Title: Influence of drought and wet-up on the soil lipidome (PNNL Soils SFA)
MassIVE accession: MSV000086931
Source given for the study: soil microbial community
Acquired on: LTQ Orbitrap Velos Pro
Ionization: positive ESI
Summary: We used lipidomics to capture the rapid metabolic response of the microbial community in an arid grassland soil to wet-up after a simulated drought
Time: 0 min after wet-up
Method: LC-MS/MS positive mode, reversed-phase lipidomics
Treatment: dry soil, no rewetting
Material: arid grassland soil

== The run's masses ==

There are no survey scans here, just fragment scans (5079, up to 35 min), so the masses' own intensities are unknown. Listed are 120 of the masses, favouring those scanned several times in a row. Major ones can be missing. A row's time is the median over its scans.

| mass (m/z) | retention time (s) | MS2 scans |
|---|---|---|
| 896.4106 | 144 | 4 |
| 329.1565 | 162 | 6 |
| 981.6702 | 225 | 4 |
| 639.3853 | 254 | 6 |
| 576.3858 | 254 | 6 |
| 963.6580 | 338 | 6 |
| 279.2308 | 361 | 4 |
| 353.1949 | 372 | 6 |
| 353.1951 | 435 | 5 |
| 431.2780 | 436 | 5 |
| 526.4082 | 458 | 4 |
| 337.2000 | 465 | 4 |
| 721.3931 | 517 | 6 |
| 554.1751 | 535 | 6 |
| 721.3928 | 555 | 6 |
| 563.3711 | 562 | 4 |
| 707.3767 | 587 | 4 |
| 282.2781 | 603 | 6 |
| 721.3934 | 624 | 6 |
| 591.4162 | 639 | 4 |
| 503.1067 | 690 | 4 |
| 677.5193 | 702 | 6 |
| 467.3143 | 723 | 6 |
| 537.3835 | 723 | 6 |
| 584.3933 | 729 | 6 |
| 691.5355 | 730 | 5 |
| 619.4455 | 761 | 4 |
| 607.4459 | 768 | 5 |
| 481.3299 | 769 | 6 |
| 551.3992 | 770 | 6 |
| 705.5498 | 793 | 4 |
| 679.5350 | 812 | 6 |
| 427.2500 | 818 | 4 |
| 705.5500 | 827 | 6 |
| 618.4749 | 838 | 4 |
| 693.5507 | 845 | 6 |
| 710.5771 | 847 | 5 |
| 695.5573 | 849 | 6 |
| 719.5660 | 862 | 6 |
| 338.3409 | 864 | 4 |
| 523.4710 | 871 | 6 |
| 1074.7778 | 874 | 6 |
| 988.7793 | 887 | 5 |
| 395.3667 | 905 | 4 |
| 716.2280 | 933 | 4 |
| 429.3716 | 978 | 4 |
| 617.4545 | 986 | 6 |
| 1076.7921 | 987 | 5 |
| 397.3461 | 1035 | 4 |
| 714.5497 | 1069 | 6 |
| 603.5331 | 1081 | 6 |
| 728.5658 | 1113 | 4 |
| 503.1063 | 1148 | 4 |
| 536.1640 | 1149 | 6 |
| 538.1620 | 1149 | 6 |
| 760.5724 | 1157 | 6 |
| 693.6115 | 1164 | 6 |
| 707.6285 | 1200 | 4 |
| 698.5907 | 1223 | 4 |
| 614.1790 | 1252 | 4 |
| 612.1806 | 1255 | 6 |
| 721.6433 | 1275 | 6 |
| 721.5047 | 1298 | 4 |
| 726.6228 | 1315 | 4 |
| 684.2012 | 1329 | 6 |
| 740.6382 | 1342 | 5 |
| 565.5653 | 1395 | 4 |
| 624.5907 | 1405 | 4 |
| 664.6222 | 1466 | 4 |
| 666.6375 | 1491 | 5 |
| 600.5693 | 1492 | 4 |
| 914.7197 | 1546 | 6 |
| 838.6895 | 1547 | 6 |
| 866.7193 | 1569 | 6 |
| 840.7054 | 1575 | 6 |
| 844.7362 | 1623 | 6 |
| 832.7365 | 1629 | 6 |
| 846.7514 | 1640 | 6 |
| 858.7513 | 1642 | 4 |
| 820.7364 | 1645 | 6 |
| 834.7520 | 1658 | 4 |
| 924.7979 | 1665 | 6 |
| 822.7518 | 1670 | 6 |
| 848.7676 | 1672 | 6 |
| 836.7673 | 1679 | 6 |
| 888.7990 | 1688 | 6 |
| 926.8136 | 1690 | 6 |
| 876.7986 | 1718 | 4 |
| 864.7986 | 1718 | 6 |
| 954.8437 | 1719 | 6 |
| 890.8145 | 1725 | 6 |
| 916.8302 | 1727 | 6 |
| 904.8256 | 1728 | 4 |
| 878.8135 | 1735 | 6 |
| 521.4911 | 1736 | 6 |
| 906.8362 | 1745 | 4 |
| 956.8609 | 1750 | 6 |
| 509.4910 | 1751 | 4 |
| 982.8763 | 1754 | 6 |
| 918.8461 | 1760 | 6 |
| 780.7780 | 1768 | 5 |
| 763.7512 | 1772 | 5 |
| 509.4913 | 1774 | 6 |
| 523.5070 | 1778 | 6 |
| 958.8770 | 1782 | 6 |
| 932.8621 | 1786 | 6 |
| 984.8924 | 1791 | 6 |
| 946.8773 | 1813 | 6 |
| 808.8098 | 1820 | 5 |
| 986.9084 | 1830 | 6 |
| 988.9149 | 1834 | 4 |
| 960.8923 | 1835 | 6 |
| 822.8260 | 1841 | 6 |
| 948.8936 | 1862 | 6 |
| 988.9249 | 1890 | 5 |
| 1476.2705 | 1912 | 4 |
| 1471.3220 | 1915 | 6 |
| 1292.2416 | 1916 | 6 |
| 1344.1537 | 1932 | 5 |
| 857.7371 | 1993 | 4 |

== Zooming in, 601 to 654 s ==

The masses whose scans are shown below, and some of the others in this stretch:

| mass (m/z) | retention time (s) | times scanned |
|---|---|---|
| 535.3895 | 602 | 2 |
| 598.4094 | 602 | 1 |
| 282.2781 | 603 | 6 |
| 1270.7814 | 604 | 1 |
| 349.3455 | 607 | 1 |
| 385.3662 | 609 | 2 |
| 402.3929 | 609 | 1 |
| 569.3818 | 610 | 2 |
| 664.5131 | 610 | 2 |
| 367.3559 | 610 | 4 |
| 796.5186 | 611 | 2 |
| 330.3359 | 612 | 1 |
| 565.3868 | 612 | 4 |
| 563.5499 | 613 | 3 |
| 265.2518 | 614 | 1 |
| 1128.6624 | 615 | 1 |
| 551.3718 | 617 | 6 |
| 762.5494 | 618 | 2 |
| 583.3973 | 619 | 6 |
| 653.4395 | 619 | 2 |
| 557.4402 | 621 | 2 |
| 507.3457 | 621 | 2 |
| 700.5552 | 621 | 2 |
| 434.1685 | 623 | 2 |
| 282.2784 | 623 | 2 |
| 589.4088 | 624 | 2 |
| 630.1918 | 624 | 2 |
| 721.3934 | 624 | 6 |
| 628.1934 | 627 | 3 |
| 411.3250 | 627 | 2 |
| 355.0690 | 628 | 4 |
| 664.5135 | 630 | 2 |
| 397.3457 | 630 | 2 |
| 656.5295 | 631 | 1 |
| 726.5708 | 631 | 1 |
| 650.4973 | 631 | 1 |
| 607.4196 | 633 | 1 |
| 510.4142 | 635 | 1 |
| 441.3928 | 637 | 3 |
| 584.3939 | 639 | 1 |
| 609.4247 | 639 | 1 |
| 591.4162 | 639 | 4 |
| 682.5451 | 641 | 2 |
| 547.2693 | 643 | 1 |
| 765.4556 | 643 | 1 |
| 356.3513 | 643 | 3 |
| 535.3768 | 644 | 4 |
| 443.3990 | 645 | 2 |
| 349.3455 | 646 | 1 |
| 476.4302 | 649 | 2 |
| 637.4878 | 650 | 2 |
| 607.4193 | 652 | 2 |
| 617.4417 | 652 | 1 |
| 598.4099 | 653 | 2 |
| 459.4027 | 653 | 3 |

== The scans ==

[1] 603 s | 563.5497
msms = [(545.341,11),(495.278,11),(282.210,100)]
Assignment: Best ion formula, uncertain: C36H71N2O2+. A better scan would help confirm this.

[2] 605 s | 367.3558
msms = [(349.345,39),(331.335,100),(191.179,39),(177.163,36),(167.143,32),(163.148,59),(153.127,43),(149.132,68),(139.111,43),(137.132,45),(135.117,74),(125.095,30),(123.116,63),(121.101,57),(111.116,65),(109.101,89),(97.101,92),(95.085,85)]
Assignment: Likely formula C24H46O2 ([M+H]+, ion C24H47O2+). (p = 0.73).
Peak assignments:
- 95.085: C7H11+
- 97.101: C7H13+
- 109.101: C8H13+
- 111.116: C8H15+
- 121.101: C9H13+
- 123.116: C9H15+
- 125.095: C8H13O+
- 135.117: C10H15+
- 137.132: C10H17+
- 139.111: C9H15O+
- 149.132: C11H17+
- 153.127: C10H17O+
- 163.148: C12H19+
- 167.143: C11H19O+
- 177.163: C13H21+
- 191.179: C14H23+
- 331.335: C24H43+
- 349.345: C24H45O+

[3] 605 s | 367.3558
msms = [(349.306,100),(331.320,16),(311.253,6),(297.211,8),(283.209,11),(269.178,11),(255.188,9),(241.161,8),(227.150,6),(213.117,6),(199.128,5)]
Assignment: Best ion formula, uncertain: C24H47O2+. Some main peaks are unassigned, so the spectrum may be mixed.

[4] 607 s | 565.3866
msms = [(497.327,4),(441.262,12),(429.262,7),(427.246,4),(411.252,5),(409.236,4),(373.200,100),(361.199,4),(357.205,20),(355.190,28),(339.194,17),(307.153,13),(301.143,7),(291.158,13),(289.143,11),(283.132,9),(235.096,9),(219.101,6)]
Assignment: Best ion formula, uncertain: C36H53O5+. (p = 0.88). Class: Prenol lipids.
Peak assignments:
- 219.101: C13H15O3+
- 235.096: C13H15O4+
- 283.132: C18H19O3+
- 289.143: C17H21O4+
- 291.158: C17H23O4+
- 301.143: C18H21O4+
- 307.153: C17H23O5+
- 339.194: C22H27O3+
- 355.190: C22H27O4+
- 357.205: C22H29O4+
- 361.199: C21H29O5+
- 373.200: C22H29O5+
- 409.236: C26H33O4+
- 411.252: C26H35O4+
- 427.246: C26H35O5+
- 429.262: C26H37O5+
- 441.262: C27H37O5+
- 497.327: C31H45O5+

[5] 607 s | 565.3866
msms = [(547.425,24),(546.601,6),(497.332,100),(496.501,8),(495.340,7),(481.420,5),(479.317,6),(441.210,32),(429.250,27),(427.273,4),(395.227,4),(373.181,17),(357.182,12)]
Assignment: Best ion formula, uncertain: C36H53O5+. A better scan would help confirm this. Some main peaks are unassigned, so the spectrum may be mixed.

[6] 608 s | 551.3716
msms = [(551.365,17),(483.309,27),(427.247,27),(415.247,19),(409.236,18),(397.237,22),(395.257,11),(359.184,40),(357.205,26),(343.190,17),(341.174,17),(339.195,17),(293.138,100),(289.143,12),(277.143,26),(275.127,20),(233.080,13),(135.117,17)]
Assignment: Best ion formula, uncertain: C35H51O5+. (p = 0.76). Class: Prenol lipids.
Peak assignments:
- 135.117: C10H15+
- 233.080: C13H13O4+
- 275.127: C16H19O4+
- 277.143: C16H21O4+
- 289.143: C17H21O4+
- 293.138: C16H21O5+
- 339.195: C22H27O3+
- 341.174: C21H25O4+
- 343.190: C21H27O4+
- 357.205: C22H29O4+
- 359.184: C21H27O5+
- 395.257: C26H35O3+
- 397.237: C25H33O4+
- 409.236: C26H33O4+
- 415.247: C25H35O5+
- 427.247: C26H35O5+
- 483.309: C30H43O5+

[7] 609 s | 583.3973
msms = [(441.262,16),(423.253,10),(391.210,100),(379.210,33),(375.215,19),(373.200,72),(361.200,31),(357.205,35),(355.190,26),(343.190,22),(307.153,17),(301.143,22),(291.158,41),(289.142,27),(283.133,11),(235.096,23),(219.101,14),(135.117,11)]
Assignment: Likely formula C36H54O6 ([M+H]+, ion C36H55O6+). (p = 0.94).
Peak assignments:
- 135.117: C10H15+
- 219.101: C13H15O3+
- 235.096: C13H15O4+
- 283.133: C18H19O3+
- 289.142: C17H21O4+
- 291.158: C17H23O4+
- 301.143: C18H21O4+
- 307.153: C17H23O5+
- 343.190: C21H27O4+
- 355.190: C22H27O4+
- 357.205: C22H29O4+
- 361.200: C21H29O5+
- 373.200: C22H29O5+
- 375.215: C22H31O5+
- 379.210: C21H31O6+
- 391.210: C22H31O6+
- 423.253: C27H35O4+
- 441.262: C27H37O5+

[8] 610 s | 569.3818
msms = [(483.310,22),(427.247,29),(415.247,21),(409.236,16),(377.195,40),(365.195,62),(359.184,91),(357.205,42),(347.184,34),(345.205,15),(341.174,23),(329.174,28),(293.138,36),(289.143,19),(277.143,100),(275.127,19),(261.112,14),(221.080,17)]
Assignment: Likely formula C35H52O6 ([M+H]+, ion C35H53O6+). (p = 0.90).
Peak assignments:
- 221.080: C12H13O4+
- 261.112: C15H17O4+
- 275.127: C16H19O4+
- 277.143: C16H21O4+
- 289.143: C17H21O4+
- 293.138: C16H21O5+
- 329.174: C20H25O4+
- 341.174: C21H25O4+
- 345.205: C21H29O4+
- 347.184: C20H27O5+
- 357.205: C22H29O4+
- 359.184: C21H27O5+
- 365.195: C20H29O6+
- 377.195: C21H29O6+
- 409.236: C26H33O4+
- 415.247: C25H35O5+
- 427.247: C26H35O5+
- 483.310: C30H43O5+

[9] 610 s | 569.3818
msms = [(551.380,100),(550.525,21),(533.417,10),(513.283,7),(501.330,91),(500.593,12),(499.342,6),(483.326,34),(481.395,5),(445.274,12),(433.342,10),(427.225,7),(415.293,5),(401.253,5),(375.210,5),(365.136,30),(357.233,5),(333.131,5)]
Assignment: Best ion formula, uncertain: C35H53O6+. Some main peaks are unassigned, so the spectrum may be mixed.

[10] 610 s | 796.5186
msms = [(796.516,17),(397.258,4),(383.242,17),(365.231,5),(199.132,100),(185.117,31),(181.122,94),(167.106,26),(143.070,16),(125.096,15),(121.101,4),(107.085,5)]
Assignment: C43H70O12, seen as [M+NH4]+. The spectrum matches Trinactin, CCC1CC2CCC(O2)C(C)C(=O)OC(CC)CC2CCC(O2)C(C)C(=O)OC(CC)CC2CCC(O2)C(C)C(=O)OC(C)CC2CCC(O2)C(C)C(=O)O1 (MSI level 2). Belongs to Phenylpropanoids and polyketides > Macrolides and analogues.
Peak assignments:
- 107.085: C8H11+
- 121.101: C9H13+
- 125.096: C8H13O+
- 143.070: C7H11O3+
- 167.106: C10H15O2+
- 181.122: C11H17O2+
- 185.117: C10H17O3+
- 199.132: C11H19O3+
- 365.231: C21H33O5+
- 383.242: C21H35O6+
- 397.258: C22H37O6+
- 796.516: precursor

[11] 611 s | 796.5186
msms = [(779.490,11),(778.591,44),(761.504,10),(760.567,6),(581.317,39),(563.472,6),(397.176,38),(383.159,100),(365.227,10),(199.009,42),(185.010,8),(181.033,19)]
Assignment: Composition C43H74NO12+; not identified further. A better scan would help confirm this.

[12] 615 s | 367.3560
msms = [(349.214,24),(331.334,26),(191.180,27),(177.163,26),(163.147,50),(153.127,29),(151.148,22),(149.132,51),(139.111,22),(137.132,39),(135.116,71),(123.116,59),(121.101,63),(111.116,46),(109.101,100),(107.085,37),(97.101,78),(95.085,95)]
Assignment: Likely formula C24H46O2 ([M+H]+, ion C24H47O2+). (p = 0.92).
Peak assignments:
- 95.085: C7H11+
- 97.101: C7H13+
- 107.085: C8H11+
- 109.101: C8H13+
- 111.116: C8H15+
- 121.101: C9H13+
- 123.116: C9H15+
- 135.116: C10H15+
- 137.132: C10H17+
- 139.111: C9H15O+
- 149.132: C11H17+
- 151.148: C11H19+
- 153.127: C10H17O+
- 163.147: C12H19+
- 177.163: C13H21+
- 191.180: C14H23+
- 331.334: C24H43+

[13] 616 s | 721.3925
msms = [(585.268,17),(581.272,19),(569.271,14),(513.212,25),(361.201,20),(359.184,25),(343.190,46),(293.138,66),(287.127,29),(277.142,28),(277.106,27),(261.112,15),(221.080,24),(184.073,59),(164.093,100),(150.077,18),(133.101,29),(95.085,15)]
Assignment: Small ions: 164.093 C7H10N5+, 150.077 C6H8N5+, 133.101 C10H13+, 95.085 C7H11+.

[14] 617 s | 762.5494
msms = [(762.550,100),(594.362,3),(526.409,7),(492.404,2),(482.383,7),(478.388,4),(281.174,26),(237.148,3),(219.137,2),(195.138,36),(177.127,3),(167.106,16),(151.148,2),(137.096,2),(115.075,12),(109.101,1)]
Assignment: Small ions: 151.148 C11H19+, 137.096 C9H13O+, 115.075 C6H11O2+.

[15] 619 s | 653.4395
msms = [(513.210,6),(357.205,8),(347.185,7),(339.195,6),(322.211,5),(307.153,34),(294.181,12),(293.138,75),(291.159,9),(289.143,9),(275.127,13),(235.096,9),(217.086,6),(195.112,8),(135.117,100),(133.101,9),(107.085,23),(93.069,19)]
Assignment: Tentative formulas, best first: C40H61O7+ 0.73. The first would be C40H60O7 as [M+H]+. Under C40H61O7+: peaks explained: 357.205 C22H29O4+, 347.185 C20H27O5+, 339.195 C22H27O3+, 307.153 C17H23O5+, 293.138 C16H21O5+, 291.159 C17H23O4+, 289.143 C17H21O4+, 275.127 C16H19O4+, 235.096 C13H15O4+, 217.086 C13H13O3+, 135.117 C10H15+, 133.101 C10H13+, 107.085 C8H11+, 93.069 C7H9+.

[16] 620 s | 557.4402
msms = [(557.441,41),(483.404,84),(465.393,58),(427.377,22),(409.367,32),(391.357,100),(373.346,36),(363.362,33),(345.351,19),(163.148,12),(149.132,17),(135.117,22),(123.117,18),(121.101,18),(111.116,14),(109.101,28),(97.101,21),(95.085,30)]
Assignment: Best ion formula, uncertain: C32H61O7+. (p = 0.56).
Peak assignments:
- 95.085: C7H11+
- 97.101: C7H13+
- 109.101: C8H13+
- 111.116: C8H15+
- 121.101: C9H13+
- 123.117: C9H15+
- 135.117: C10H15+
- 149.132: C11H17+
- 163.148: C12H19+
- 345.351: C25H45+
- 363.362: C25H47O+
- 391.357: C26H47O2+
- 409.367: C26H49O3+
- 427.377: C26H51O4+
- 465.393: C29H53O4+
- 483.404: C29H55O5+
- 557.441: precursor

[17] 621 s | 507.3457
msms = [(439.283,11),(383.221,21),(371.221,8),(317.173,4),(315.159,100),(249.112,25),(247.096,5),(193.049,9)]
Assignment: Tentative formulas, best first: C33H47O4+ 0.88. Under C33H47O4+: fragments: 439.283 C28H39O4+, 383.221 C24H31O4+, 371.221 C23H31O4+, 317.173 C19H25O4+, 315.159 C19H23O4+, 249.112 C14H17O4+, 247.096 C14H15O4+, 193.049 C10H9O4+. Losses from the precursor: C5H8 to 439.283.

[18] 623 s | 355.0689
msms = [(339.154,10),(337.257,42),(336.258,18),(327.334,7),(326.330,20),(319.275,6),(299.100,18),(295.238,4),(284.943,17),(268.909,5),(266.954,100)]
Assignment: Reads as siloxane background ion. A better scan would help confirm this. (p = 0.93)

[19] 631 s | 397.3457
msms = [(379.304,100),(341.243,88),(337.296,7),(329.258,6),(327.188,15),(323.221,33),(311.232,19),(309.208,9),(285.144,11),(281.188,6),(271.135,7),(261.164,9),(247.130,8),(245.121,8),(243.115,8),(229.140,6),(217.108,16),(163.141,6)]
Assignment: Composition C28H45O+; not identified further. A better scan would help confirm this. Some main peaks are unassigned, so the spectrum may be mixed.

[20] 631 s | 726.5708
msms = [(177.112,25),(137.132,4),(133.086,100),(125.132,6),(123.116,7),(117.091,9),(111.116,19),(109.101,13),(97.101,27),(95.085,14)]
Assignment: Likely formula C38H76O11 ([M+NH4]+, ion C38H80NO11+). (p = 0.90). Class: Organooxygen compounds.
Peak assignments:
- 95.085: C7H11+
- 97.101: C7H13+
- 109.101: C8H13+
- 111.116: C8H15+
- 117.091: C6H13O2+
- 123.116: C9H15+
- 125.132: C9H17+
- 137.132: C10H17+
Possible structures for C38H76O11 [M+NH4]+ (probability):
- CCCCCCCCC=CCCCCCCCCOCCOCCOCCOCCOCCOCCOCCOCCOCCOCCO: 0.47
- CCCCCCCCC=CCCCCCCCCC(O)COCCOCCOCCOCCOCCOCCOCCOCCOCCO (in silico): 0.03
- other: 0.50

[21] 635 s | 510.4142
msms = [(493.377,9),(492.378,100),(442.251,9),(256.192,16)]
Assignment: Tentative formulas, best first: C30H56NO5+ 0.18.

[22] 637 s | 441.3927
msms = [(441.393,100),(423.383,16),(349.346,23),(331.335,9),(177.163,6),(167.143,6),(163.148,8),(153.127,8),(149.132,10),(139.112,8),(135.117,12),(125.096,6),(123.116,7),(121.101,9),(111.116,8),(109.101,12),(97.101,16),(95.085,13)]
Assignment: A weak lead: MG 24:1, C27H52O4, [M+H]+. (p = 0.67).
Peak assignments:
- 95.085: C7H11+
- 97.101: C7H13+
- 109.101: C8H13+
- 111.116: C8H15+
- 121.101: C9H13+
- 123.116: C9H15+
- 125.096: C8H13O+
- 135.117: C10H15+
- 139.112: C9H15O+
- 149.132: C11H17+
- 153.127: C10H17O+
- 163.148: C12H19+
- 167.143: C11H19O+
- 177.163: C13H21+
- 331.335: C24H43+
- 349.346: C24H45O+
- 423.383: C27H51O3+
- 441.393: precursor

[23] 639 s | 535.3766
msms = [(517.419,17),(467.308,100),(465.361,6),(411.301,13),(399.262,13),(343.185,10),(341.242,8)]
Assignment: Best ion formula, uncertain: C35H51O4+. A better scan would help confirm this. Some main peaks are unassigned, so the spectrum may be mixed.

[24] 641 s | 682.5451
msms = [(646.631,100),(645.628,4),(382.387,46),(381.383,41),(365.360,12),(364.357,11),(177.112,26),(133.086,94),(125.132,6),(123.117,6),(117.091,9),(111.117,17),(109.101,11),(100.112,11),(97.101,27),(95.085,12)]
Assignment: Reads as inorganic or metal-containing ion. A better scan would help confirm this. (p = 0.78)

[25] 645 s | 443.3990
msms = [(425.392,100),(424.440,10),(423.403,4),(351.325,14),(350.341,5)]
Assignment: Best ion formula, uncertain: C27H53O4+. The selected precursor is its M+2 isotope peak.

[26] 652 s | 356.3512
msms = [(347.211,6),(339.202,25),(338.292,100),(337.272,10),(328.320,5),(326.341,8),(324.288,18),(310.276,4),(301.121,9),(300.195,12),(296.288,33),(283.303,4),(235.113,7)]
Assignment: Best ion formula, uncertain: C22H46NO2+.

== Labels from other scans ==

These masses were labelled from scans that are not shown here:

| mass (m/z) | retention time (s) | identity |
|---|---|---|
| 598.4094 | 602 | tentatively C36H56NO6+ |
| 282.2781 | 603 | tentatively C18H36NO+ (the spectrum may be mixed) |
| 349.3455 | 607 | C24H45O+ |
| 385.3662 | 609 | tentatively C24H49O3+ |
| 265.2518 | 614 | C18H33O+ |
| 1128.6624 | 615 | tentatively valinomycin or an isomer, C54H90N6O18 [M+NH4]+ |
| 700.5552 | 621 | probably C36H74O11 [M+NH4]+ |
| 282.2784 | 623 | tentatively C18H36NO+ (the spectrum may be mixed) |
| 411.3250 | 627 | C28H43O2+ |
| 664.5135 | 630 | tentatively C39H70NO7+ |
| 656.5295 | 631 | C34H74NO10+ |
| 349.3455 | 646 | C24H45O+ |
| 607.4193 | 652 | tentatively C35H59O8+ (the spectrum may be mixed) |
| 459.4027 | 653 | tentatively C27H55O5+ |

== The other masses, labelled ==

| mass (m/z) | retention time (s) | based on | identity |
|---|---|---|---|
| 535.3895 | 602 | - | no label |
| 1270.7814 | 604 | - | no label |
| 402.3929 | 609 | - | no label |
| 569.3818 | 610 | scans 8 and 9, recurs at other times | probably C35H52O6 [M+H]+ (perhaps background, or a peak's tail) |
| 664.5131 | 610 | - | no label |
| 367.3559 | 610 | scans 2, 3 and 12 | probably C24H46O2 [M+H]+ |
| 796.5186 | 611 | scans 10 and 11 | putatively Trinactin, C43H70O12 [M+NH4]+ |
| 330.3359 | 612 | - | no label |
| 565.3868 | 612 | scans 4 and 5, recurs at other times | tentatively C36H53O5+ (perhaps background, or a peak's tail) |
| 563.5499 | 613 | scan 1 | tentatively C36H71N2O2+ |
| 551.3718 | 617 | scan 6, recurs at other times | tentatively C35H51O5+ (perhaps background, or a peak's tail) |
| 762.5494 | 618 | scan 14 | no label |
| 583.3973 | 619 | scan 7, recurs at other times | probably C36H54O6 [M+H]+ (perhaps background, or a peak's tail) |
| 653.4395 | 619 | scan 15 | no label |
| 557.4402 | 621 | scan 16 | tentatively C32H61O7+ |
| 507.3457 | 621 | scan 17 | no label |
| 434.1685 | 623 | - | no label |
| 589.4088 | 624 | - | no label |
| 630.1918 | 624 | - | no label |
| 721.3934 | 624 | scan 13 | no label |
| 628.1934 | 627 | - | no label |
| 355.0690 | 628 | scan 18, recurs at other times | probably a siloxane background ion (perhaps background, or a peak's tail) |
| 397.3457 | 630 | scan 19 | probably C28H45O+ (the spectrum may be mixed) |
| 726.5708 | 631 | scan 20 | probably C38H76O11 [M+NH4]+ |
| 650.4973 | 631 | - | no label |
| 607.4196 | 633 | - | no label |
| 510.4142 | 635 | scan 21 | no label |
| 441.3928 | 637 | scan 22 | tentatively MG 24:1, C27H52O4 [M+H]+ |
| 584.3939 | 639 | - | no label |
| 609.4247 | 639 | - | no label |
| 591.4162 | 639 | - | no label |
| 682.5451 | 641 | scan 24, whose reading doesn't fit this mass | no label |
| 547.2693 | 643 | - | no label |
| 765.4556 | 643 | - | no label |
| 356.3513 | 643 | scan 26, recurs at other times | tentatively C22H46NO2+ (perhaps background, or a peak's tail) |
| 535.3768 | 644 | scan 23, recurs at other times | tentatively C35H51O4+ (the spectrum may be mixed) (perhaps background, or a peak's tail) |
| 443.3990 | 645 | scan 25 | perhaps an isotope peak of C27H53O4+ |
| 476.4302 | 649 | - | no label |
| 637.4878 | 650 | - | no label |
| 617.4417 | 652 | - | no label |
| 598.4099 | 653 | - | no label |